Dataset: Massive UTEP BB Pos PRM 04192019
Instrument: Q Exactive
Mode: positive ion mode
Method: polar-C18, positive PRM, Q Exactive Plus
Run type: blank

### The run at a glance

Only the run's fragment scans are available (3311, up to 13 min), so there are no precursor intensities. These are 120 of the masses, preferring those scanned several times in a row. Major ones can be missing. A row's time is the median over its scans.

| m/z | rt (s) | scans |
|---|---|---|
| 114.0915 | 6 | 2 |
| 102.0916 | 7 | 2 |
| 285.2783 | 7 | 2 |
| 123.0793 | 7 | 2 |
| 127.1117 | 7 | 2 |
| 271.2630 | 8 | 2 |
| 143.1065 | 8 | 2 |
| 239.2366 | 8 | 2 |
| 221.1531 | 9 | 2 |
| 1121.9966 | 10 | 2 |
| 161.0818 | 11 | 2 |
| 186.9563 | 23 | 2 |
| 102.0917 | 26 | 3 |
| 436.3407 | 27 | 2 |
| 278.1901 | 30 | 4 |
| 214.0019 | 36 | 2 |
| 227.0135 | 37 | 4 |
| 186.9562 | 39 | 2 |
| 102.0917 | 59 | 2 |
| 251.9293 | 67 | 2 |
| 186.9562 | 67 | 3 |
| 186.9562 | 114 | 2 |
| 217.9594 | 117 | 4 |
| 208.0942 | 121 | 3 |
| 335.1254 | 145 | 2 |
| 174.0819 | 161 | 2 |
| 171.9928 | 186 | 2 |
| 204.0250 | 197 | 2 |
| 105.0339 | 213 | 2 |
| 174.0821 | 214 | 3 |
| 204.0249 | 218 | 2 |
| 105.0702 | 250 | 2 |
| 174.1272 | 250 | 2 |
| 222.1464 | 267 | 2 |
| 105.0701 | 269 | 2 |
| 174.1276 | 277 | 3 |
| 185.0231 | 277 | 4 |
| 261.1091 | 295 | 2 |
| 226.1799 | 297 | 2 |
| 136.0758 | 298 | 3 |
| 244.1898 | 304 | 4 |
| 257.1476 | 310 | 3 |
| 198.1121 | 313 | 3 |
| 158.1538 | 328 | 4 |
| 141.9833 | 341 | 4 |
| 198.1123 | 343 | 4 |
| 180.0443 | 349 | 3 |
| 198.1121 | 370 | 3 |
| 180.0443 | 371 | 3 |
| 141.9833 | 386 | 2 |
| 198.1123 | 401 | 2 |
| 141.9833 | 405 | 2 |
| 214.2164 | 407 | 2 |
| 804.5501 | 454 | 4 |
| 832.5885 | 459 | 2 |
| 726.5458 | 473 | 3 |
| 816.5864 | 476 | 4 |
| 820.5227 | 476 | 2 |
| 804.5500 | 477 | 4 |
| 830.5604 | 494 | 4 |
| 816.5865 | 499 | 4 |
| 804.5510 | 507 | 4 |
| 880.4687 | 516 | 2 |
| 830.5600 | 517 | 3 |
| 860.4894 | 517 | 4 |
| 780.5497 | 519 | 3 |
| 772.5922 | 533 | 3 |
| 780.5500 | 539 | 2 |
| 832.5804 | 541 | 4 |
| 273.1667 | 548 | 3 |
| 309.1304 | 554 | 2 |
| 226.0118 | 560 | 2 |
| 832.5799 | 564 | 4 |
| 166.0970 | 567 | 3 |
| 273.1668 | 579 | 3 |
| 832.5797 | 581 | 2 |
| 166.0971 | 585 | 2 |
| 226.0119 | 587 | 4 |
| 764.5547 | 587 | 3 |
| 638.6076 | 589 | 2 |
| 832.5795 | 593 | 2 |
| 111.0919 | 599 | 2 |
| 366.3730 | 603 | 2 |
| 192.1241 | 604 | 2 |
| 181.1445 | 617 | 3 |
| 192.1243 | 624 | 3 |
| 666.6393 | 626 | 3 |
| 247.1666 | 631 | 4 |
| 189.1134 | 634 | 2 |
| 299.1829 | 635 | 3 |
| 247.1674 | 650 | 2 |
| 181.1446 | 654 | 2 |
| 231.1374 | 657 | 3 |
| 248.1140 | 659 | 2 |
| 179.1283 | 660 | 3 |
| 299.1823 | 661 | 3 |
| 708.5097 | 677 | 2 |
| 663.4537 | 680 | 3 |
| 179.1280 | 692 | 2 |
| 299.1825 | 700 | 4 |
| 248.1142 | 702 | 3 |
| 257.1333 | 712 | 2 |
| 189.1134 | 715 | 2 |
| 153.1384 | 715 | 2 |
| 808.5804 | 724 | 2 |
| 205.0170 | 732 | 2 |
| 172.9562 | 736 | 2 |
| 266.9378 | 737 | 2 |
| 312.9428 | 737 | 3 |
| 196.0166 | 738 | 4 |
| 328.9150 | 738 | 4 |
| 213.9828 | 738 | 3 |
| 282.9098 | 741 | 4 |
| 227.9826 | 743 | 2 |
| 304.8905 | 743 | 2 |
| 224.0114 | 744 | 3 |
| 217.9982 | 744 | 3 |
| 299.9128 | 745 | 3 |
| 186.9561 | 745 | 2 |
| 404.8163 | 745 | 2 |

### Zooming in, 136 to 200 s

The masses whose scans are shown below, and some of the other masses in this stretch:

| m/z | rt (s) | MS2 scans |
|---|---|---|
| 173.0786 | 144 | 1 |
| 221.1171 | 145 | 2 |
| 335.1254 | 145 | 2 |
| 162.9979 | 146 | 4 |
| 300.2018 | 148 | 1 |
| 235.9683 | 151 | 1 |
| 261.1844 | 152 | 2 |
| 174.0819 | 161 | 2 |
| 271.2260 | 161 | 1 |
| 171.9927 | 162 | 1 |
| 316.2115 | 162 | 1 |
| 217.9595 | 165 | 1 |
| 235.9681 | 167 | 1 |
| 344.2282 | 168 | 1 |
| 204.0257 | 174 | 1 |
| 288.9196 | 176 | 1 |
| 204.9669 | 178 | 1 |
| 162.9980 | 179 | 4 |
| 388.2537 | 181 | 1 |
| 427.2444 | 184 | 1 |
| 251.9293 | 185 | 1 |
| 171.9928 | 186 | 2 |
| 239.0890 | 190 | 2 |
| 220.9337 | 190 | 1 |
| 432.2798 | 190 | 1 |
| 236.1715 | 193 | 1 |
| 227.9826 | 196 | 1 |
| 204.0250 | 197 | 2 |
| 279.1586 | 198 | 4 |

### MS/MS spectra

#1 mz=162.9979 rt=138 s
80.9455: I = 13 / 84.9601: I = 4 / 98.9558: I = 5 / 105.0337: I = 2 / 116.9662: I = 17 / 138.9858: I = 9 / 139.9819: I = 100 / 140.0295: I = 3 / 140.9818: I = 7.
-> Likely inorganic or metal-containing ion. Confidence 0.80.

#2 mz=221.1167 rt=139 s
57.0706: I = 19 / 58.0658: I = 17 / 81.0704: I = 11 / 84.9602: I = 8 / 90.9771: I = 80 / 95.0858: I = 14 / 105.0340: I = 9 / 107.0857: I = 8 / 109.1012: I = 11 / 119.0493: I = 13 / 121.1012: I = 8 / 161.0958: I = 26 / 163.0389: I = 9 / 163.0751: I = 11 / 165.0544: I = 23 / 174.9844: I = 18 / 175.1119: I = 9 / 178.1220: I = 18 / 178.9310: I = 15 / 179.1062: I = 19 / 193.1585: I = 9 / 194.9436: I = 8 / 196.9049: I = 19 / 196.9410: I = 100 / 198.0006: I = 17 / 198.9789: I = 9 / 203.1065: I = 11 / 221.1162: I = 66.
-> Ion formula probably C13H17O3+. This spectrum alone may not be enough to confirm it.

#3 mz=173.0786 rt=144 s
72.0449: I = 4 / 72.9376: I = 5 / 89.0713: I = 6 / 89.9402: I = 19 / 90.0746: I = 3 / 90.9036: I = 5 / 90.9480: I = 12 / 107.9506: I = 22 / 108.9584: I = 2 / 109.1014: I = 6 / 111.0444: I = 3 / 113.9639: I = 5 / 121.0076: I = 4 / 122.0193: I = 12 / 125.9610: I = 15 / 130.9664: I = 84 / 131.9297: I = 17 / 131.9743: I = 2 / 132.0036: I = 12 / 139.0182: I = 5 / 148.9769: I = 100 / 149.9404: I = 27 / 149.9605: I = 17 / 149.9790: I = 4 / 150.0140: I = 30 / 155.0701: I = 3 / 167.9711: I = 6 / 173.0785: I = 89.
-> Ion formula probably C6H14NaO4+. This spectrum alone may not be enough to confirm it. Some main peaks are unassigned, so the spectrum may be mixed.

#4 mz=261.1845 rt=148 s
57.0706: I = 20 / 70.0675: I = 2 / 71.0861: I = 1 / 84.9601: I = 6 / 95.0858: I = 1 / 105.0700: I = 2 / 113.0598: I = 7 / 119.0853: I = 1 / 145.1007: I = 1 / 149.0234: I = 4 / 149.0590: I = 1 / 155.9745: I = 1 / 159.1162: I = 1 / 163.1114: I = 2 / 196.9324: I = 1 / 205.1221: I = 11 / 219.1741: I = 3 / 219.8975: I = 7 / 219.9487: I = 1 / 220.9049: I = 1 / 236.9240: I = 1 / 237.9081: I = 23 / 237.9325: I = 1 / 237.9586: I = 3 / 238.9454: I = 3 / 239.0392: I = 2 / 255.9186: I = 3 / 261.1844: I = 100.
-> Ion formula probably C17H25O2+. This spectrum alone may not be enough to confirm it.

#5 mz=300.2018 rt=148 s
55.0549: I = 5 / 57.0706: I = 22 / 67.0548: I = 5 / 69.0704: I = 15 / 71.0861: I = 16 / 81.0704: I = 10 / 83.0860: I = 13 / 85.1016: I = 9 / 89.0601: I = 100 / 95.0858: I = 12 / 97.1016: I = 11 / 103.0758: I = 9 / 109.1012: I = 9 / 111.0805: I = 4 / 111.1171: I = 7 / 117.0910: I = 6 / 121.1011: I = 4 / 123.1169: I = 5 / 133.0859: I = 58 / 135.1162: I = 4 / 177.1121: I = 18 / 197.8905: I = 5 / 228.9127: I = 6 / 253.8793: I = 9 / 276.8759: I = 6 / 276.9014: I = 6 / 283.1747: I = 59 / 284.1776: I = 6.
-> [M+NH4]+ of C12H26O7, probably Hexaethylene glycol, OCCOCCOCCOCCOCCOCCO. A better scan would help confirm this. Confidence 0.79.
Candidates for C12H26O7 [M+NH4]+, with the chance of each: Hexaethylene glycol, OCCOCCOCCOCCOCCOCCO, p=79%; something else, p=21%
Fragment ions: m/z 283.1747 C12H27O7+; m/z 133.0859 C6H13O3+; m/z 123.1169 C9H15+; m/z 121.1011 C9H13+; m/z 117.0910 C6H13O2+; m/z 111.1171 C8H15+; m/z 111.0805 C7H11O+; m/z 109.1012 C8H13+; m/z 103.0758 C5H11O2+; m/z 97.1016 C7H13+; m/z 95.0858 C7H11+; m/z 89.0601 C4H9O2+; m/z 85.1016 C6H13+; m/z 83.0860 C6H11+; m/z 81.0704 C6H9+; m/z 71.0861 C5H11+; m/z 69.0704 C5H9+; m/z 67.0548 C5H7+; m/z 57.0706 C4H9+; m/z 55.0549 C4H7+

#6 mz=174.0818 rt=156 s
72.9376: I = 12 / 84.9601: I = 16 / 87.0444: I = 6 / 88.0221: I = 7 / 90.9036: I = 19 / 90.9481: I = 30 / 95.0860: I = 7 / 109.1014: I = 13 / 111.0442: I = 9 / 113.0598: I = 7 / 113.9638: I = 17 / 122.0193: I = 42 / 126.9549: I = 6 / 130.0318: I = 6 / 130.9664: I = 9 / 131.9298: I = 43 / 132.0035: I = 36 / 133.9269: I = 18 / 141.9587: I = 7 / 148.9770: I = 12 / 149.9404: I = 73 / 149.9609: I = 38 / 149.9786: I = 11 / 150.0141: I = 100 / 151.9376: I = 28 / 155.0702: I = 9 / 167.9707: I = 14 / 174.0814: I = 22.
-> Fragments with one fitting formula: 109.1014 C8H13+, 95.0860 C7H11+.

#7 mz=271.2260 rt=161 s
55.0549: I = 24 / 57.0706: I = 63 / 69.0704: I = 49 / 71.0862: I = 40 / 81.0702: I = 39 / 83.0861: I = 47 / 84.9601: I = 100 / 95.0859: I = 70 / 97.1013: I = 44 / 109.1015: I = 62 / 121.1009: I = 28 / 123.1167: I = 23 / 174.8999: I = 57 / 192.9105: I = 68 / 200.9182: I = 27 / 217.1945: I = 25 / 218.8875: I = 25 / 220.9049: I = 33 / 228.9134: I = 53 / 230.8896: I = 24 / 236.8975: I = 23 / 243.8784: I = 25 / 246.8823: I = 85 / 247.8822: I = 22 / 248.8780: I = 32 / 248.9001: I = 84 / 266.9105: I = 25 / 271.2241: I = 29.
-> Losses from the precursor: 3 H2O to 217.1945. Fragments with one fitting formula: 123.1167 C9H15+, 109.1015 C8H13+, 97.1013 C7H13+, 95.0859 C7H11+, 83.0861 C6H11+, 81.0702 C6H9+, 71.0862 C5H11+, 69.0704 C5H9+, 57.0706 C4H9+, 55.0549 C4H7+.

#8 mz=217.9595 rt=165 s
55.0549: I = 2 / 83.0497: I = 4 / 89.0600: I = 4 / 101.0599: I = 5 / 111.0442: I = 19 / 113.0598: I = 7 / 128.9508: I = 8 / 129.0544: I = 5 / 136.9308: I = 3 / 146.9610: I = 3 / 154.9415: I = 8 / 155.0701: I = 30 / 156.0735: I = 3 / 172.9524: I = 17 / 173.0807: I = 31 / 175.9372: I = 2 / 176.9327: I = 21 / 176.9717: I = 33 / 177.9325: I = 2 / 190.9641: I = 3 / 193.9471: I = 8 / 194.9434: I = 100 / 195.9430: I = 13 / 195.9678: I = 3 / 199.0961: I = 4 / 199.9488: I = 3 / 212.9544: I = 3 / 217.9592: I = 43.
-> Likely inorganic or metal-containing ion. Confidence 0.80.

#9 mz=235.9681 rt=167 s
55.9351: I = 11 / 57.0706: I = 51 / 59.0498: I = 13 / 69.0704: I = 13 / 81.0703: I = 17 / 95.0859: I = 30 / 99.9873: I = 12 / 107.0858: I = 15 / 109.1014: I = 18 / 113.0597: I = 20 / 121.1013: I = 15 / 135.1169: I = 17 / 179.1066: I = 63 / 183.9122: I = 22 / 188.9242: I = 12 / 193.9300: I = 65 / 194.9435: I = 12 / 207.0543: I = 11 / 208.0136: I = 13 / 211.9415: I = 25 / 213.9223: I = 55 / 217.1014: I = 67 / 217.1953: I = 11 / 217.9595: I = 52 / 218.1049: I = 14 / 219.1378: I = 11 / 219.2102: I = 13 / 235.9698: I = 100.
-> Unassigned.

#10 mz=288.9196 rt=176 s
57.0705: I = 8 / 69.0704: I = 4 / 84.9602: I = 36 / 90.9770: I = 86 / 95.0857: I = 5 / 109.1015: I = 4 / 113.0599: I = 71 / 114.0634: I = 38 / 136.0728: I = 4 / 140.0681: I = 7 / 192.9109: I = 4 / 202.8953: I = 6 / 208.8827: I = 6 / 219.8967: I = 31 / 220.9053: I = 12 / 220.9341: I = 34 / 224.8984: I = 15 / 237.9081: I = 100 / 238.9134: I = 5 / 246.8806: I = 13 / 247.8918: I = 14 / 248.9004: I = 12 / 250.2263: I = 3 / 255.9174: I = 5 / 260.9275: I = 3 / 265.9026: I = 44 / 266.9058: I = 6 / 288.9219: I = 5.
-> Likely inorganic or metal-containing ion. Confidence 0.80.

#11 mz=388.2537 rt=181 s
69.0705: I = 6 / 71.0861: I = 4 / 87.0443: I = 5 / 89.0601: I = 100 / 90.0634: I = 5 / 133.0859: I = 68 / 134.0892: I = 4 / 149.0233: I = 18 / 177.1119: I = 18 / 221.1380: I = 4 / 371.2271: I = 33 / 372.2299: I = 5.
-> [M+NH4]+ of C16H34O9, probably Octaethylene glycol, OCCOCCOCCOCCOCCOCCOCCOCCO. Confidence 0.89. Class: Organooxygen compounds.
Candidates for C16H34O9 [M+NH4]+, with the chance of each: Octaethylene glycol, OCCOCCOCCOCCOCCOCCOCCOCCO, p=89%; something else, p=11%
Fragment ions: m/z 371.2271 C16H35O9+; m/z 177.1119 C8H17O4+; m/z 149.0233 C8H5O3+; m/z 133.0859 C6H13O3+; m/z 89.0601 C4H9O2+; m/z 87.0443 C4H7O2+; m/z 69.0705 C5H9+

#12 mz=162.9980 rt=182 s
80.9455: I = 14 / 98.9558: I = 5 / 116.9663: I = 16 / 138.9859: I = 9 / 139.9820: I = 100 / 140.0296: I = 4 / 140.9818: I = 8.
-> Likely inorganic or metal-containing ion. Confidence 0.80.

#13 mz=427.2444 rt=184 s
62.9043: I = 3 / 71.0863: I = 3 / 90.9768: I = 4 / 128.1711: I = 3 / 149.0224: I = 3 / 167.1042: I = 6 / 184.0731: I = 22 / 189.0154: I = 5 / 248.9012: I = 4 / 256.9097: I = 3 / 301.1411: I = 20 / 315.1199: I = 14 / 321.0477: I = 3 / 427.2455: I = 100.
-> Fragments with one fitting formula: 71.0863 C5H11+. Candidate ion formulas, none certain: C24H36NaO5+, score 0.31.

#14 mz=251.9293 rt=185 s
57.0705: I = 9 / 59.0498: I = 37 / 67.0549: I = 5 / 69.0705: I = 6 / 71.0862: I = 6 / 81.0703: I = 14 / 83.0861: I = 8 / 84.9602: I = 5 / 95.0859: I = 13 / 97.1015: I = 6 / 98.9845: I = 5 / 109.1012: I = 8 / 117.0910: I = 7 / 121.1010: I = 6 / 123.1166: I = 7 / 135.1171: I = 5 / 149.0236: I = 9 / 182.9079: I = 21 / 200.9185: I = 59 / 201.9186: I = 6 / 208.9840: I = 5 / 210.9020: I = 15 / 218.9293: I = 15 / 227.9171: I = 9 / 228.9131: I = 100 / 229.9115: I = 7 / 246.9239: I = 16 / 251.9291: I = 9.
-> Likely inorganic or metal-containing ion. Confidence 0.80.

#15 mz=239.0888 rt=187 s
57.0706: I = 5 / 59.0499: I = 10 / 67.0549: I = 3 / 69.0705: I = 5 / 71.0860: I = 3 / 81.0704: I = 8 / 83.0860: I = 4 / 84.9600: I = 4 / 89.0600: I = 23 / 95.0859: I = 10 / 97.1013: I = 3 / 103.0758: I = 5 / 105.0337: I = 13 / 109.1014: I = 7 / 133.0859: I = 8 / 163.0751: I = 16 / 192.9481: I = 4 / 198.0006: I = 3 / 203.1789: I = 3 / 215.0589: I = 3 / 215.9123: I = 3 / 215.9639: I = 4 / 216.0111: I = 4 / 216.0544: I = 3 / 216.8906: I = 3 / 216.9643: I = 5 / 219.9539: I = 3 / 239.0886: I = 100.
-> Fragments with one fitting formula: 109.1014 C8H13+, 97.1013 C7H13+, 95.0859 C7H11+, 89.0600 C4H9O2+, 83.0860 C6H11+, 81.0704 C6H9+, 71.0860 C5H11+, 69.0705 C5H9+, 67.0549 C5H7+, 59.0499 C3H7O+, 57.0706 C4H9+.

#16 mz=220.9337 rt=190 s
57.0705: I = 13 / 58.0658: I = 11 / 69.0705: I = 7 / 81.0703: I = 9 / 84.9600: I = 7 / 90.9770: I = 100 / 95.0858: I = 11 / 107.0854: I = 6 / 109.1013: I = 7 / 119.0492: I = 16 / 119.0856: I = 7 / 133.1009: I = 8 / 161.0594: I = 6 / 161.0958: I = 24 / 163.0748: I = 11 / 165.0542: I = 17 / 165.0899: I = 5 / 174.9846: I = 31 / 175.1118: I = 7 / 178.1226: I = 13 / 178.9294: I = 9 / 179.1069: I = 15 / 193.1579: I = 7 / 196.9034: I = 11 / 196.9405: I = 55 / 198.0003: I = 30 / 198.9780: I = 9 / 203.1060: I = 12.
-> Unknown.

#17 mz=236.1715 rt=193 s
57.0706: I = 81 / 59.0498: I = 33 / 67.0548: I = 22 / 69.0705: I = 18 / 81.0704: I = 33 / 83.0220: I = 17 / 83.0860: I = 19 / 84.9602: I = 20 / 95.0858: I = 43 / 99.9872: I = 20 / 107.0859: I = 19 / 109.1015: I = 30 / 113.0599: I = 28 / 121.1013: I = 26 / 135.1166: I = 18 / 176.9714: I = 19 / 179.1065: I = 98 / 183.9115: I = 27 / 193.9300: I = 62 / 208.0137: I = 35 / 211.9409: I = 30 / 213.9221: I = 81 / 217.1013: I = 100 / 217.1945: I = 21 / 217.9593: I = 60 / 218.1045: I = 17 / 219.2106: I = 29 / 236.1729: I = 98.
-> Not annotated.

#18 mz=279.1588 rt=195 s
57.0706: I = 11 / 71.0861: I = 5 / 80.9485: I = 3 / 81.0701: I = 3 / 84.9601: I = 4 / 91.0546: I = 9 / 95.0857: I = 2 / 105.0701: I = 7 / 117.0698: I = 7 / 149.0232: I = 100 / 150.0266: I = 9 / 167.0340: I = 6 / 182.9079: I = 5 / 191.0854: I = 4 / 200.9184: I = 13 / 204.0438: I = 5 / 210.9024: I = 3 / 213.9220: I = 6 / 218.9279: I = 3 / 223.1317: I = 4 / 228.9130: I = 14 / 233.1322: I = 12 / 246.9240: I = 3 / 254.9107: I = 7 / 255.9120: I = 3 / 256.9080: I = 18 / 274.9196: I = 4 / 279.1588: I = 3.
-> Ion C16H23O4+, likely [M+H]+ of C16H22O4; structure open. Confidence 0.91. Class: Benzene and substituted derivatives. A better scan would help confirm this.
Candidates for C16H22O4 [M+H]+, with the chance of each: Dibutyl phthalate, CCCCOC(=O)c1ccccc1C(=O)OCCCC, p=8%; MEHP, CCCCC(CC)COC(=O)c1ccccc1C(=O)O, p=7%; Diisobutyl phthalate, CC(C)COC(=O)c1ccccc1C(=O)OCC(C)C, p=3%; Octyl hydrogen phthalate, CCCCCCCCOC(=O)c1ccccc1C(=O)O, p=3%; something else, p=79%
Fragment ions: m/z 279.1588 precursor; m/z 167.0340 C8H7O4+; m/z 149.0232 C8H5O3+; m/z 117.0698 C9H9+; m/z 105.0701 C8H9+; m/z 91.0546 C7H7+; m/z 71.0861 C5H11+; m/z 57.0706 C4H9+

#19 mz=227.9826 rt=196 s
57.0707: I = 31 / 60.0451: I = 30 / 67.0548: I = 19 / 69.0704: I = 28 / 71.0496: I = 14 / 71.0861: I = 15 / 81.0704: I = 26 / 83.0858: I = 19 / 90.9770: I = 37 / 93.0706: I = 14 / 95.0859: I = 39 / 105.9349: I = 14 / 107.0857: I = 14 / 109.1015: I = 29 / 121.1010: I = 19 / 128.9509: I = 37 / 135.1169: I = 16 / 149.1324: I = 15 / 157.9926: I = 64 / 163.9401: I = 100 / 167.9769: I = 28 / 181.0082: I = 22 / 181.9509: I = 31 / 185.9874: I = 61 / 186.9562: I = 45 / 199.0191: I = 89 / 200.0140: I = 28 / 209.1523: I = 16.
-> Fragments with one fitting formula: 60.0451 C2H6NO+.

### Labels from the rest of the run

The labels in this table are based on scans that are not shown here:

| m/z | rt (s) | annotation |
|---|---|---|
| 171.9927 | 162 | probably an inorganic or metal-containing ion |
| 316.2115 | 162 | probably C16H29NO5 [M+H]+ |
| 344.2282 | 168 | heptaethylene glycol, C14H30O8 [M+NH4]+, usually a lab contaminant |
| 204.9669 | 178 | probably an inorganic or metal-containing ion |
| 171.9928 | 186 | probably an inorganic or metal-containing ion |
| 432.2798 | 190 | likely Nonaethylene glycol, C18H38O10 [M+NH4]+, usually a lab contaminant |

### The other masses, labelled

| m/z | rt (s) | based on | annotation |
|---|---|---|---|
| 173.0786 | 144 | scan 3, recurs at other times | tentatively C6H14NaO4+ (the spectrum may be mixed) (perhaps background, or a peak's tail) |
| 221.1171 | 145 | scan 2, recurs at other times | tentatively C13H17O3+ (perhaps background, or a peak's tail) |
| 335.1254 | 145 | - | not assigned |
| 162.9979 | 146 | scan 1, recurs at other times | probably an inorganic or metal-containing ion (perhaps background, or a peak's tail) |
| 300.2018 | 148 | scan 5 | likely Hexaethylene glycol, C12H26O7 [M+NH4]+, usually a lab contaminant |
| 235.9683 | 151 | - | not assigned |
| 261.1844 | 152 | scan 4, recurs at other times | tentatively C17H25O2+ (perhaps background, or a peak's tail) |
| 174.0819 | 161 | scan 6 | not assigned |
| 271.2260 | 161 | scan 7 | not assigned |
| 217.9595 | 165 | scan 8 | probably an inorganic or metal-containing ion |
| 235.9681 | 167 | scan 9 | not assigned |
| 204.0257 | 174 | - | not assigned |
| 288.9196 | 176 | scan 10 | probably an inorganic or metal-containing ion |
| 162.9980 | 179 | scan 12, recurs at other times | probably an inorganic or metal-containing ion (perhaps background, or a peak's tail) |
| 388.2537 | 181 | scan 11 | likely Octaethylene glycol, C16H34O9 [M+NH4]+, usually a lab contaminant |
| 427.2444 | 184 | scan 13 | not assigned |
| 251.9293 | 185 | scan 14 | probably an inorganic or metal-containing ion |
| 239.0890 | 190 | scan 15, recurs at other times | not assigned (perhaps background, or a peak's tail) |
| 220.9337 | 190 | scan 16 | not assigned |
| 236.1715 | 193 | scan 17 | not assigned |
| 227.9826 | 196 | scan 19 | not assigned |
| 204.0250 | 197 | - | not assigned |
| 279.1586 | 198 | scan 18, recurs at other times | probably C16H22O4 [M+H]+ (perhaps background, or a peak's tail) |